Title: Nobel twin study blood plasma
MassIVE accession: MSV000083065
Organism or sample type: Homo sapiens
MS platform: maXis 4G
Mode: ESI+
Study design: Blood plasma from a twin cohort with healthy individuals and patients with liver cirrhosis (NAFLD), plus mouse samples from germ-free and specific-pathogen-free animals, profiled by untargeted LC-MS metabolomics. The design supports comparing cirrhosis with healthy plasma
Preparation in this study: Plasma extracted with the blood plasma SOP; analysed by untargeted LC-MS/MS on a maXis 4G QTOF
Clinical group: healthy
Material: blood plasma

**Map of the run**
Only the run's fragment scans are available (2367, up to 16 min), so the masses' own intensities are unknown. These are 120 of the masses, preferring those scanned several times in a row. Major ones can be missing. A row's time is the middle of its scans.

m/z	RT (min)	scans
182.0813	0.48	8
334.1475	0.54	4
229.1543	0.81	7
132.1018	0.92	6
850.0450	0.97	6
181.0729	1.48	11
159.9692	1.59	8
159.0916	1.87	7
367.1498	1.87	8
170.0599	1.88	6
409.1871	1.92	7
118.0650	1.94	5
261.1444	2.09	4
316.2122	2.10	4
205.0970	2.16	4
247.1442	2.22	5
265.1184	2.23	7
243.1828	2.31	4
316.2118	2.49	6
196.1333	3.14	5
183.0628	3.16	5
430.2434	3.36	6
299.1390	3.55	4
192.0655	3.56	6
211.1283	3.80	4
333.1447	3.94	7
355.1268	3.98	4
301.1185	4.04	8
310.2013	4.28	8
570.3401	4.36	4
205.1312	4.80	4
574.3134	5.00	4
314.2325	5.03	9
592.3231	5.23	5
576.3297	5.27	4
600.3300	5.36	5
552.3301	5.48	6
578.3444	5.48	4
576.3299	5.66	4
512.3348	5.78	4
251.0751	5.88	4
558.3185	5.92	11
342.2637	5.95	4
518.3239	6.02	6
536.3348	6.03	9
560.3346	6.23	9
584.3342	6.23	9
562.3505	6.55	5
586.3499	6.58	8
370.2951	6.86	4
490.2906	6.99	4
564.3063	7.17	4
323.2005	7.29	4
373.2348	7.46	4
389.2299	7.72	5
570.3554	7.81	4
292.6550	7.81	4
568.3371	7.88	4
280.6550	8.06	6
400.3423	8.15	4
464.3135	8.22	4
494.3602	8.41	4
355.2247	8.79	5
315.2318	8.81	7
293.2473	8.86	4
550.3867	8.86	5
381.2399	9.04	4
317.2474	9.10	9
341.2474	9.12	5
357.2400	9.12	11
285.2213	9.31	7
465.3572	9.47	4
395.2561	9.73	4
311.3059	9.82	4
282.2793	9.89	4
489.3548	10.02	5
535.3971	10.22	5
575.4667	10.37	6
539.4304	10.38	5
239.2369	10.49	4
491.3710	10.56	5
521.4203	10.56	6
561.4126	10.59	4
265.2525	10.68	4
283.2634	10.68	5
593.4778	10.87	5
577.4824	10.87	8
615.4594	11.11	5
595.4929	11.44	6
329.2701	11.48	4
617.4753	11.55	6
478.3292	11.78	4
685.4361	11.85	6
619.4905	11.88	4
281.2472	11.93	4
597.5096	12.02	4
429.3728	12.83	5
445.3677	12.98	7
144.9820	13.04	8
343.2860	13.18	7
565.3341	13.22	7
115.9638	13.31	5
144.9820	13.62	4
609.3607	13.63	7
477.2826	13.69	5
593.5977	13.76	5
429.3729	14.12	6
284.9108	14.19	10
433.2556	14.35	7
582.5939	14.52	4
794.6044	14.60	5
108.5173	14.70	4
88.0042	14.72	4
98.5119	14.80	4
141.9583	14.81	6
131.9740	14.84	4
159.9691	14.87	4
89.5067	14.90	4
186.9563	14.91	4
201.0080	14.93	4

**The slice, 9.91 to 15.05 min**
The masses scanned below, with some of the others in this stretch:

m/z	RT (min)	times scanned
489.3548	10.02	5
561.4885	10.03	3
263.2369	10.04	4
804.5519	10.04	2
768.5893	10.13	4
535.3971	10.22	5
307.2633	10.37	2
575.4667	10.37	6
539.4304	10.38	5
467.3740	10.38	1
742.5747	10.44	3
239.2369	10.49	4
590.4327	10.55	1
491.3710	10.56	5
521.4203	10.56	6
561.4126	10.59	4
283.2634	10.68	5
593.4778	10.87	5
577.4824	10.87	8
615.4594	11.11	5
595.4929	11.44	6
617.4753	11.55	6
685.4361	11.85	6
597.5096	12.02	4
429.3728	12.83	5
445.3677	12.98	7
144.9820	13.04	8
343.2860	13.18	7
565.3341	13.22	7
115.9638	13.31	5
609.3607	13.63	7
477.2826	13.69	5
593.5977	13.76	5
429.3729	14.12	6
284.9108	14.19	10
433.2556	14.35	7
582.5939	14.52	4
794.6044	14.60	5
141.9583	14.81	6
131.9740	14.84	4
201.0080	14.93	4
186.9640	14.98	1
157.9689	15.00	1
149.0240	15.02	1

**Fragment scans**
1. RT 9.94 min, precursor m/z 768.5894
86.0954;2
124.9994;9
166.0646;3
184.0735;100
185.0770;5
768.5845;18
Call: Lipid: PC O-36:4 (C44H82NO7P, [M+H]+).
Peak formulas, by exact mass: m/z 124.9994 C2H6O4P+; m/z 184.0735 C5H15NO4P+; m/z 768.5845 C44H83NO7P+ precursor

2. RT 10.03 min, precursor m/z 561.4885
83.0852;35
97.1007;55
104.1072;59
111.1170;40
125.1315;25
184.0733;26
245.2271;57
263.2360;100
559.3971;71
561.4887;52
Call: Ion formula C36H65O4+; adduct and structure open. Likely class: Fatty Acyls.
Peak formulas, by exact mass: m/z 83.0852 C6H11+; m/z 97.1007 C7H13+; m/z 111.1170 C8H15+; m/z 125.1315 C9H17+; m/z 263.2360 C18H31O+; m/z 561.4887 C36H65O4+ precursor

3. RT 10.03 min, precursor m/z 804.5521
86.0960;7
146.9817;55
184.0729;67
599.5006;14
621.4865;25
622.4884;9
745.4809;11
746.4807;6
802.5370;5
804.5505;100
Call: [M+H]+ of PC 38:7, C46H78NO8P.
Peak formulas, by exact mass: m/z 86.0960 C5H12N+; m/z 184.0729 C5H15NO4P+; m/z 621.4865 C41H65O4+; m/z 745.4809 C43H70O8P+ (C3H9N lost); m/z 804.5505 C46H79NO8P+ precursor

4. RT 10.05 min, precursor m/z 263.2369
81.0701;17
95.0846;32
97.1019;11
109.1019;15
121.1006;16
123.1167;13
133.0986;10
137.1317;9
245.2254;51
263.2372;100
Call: Ion formula C18H31O+; adduct and structure open. Possibly formed in the source.
Peak formulas, by exact mass: m/z 81.0701 C6H9+; m/z 95.0846 C7H11+; m/z 97.1019 C7H13+; m/z 109.1019 C8H13+; m/z 121.1006 C9H13+; m/z 123.1167 C9H15+; m/z 137.1317 C10H17+; m/z 245.2254 C18H29+ (H2O lost); m/z 263.2372 C18H31O+ precursor

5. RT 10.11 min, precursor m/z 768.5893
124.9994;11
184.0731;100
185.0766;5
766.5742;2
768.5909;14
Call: [M+H]+ of PC O-36:4, C44H82NO7P (rule-based lipid annotation).
Peak formulas, by exact mass: m/z 124.9994 C2H6O4P+; m/z 184.0731 C5H15NO4P+; m/z 768.5909 C44H83NO7P+ precursor

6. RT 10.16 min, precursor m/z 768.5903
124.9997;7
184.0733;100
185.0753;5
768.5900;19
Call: Level 3: PC O-36:4 | C44H82NO7P | [M+H]+. Sum composition; the individual chains are not resolved.
Peak formulas, by exact mass: m/z 124.9997 C2H6O4P+; m/z 184.0733 C5H15NO4P+; m/z 768.5900 C44H83NO7P+ precursor

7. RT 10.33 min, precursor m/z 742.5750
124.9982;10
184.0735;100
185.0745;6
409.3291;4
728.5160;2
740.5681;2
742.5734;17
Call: Lipid: PC O-34:3 (C42H80NO7P, [M+H]+). Sum composition; the individual chains are not resolved.
Peak formulas, by exact mass: m/z 184.0735 C5H15NO4P+; m/z 742.5734 C42H81NO7P+ precursor

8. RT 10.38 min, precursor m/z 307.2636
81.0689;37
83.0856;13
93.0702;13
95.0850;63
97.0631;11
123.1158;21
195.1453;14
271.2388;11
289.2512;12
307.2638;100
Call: Ion formula C20H35O2+; adduct and structure open.
Peak formulas, by exact mass: m/z 81.0689 C6H9+; m/z 83.0856 C6H11+; m/z 93.0702 C7H9+; m/z 95.0850 C7H11+; m/z 123.1158 C9H15+; m/z 307.2638 C20H35O2+ precursor

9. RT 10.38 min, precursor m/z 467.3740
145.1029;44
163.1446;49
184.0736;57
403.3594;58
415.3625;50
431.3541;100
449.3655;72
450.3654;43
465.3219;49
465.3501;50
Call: Formula: undetermined. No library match.

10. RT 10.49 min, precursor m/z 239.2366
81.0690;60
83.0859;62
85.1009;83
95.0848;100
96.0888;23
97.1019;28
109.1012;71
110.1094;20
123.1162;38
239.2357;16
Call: Ion formula C16H31O+; adduct and structure open. Likely class: Fatty Acyls.
Peak formulas, by exact mass: m/z 81.0690 C6H9+; m/z 83.0859 C6H11+; m/z 85.1009 C6H13+; m/z 95.0848 C7H11+; m/z 97.1019 C7H13+; m/z 109.1012 C8H13+; m/z 123.1162 C9H15+; m/z 239.2357 C16H31O+ precursor

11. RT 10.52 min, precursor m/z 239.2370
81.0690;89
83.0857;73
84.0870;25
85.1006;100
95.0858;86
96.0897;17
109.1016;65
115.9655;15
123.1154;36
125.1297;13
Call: Ion formula C16H31O+; adduct and structure open. Likely class: Fatty Acyls.
Peak formulas, by exact mass: m/z 81.0690 C6H9+; m/z 83.0857 C6H11+; m/z 85.1006 C6H13+; m/z 95.0858 C7H11+; m/z 109.1016 C8H13+

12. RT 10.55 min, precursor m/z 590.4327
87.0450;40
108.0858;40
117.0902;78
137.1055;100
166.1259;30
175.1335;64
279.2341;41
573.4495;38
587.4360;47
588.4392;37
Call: Formula: undetermined. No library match.

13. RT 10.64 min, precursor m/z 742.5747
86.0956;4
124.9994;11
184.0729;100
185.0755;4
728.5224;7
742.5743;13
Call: Level 3: PC O-34:3 | C42H80NO7P | [M+H]+.
Peak formulas, by exact mass: m/z 124.9994 C2H6O4P+; m/z 184.0729 C5H15NO4P+; m/z 742.5743 C42H81NO7P+ precursor

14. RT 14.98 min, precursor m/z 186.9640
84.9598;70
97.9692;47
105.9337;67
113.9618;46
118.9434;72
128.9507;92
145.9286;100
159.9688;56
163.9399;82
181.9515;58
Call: Reads as inorganic or metal-containing ion.

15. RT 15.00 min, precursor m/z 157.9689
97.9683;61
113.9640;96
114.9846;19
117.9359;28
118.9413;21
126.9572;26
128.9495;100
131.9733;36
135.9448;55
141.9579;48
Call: Reads as inorganic or metal-containing ion.

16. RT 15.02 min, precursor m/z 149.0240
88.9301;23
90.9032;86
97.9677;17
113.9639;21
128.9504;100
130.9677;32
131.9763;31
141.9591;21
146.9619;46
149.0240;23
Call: Reads as inorganic or metal-containing ion.

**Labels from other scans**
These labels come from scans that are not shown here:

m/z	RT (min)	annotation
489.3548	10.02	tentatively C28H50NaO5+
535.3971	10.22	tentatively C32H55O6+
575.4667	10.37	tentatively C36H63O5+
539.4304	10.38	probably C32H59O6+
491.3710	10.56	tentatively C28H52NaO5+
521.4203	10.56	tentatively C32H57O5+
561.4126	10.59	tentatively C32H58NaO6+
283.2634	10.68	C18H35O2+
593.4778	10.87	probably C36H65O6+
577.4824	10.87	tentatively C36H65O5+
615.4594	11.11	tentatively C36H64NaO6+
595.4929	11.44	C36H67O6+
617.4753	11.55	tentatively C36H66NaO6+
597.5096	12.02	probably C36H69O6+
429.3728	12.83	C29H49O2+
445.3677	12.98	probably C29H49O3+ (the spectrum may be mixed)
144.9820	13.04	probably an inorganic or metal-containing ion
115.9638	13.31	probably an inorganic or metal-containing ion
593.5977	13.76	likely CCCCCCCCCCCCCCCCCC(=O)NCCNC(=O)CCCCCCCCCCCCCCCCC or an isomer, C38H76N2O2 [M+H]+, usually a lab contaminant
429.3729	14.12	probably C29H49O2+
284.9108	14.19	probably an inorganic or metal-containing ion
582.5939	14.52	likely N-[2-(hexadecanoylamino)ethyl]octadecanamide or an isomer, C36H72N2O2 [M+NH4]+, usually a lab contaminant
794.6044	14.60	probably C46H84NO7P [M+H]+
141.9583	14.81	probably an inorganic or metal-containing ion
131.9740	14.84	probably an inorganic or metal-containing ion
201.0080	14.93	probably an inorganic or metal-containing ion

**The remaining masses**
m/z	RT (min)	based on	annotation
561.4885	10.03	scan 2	C36H65O4+
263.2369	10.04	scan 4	C18H31O+
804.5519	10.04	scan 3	PC 38:7, C46H78NO8P [M+H]+
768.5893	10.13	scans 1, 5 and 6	PC O-36:4, C44H82NO7P [M+H]+
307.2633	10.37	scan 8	C20H35O2+
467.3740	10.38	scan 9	not assigned
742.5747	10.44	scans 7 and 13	PC O-34:3, C42H80NO7P [M+H]+
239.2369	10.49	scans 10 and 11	C16H31O+
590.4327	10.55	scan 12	not assigned
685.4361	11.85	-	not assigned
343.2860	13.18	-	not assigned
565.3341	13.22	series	likely a PEG-type polymer or detergent, in a series with steps of C2H4O
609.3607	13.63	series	likely a PEG-type polymer or detergent, in a series with steps of C2H4O
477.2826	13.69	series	likely a PEG-type polymer or detergent, in a series with steps of C2H4O
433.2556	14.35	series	likely a PEG-type polymer or detergent, in a series with steps of C2H4O
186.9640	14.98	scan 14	probably an inorganic or metal-containing ion
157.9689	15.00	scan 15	probably an inorganic or metal-containing ion
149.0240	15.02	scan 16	probably an inorganic or metal-containing ion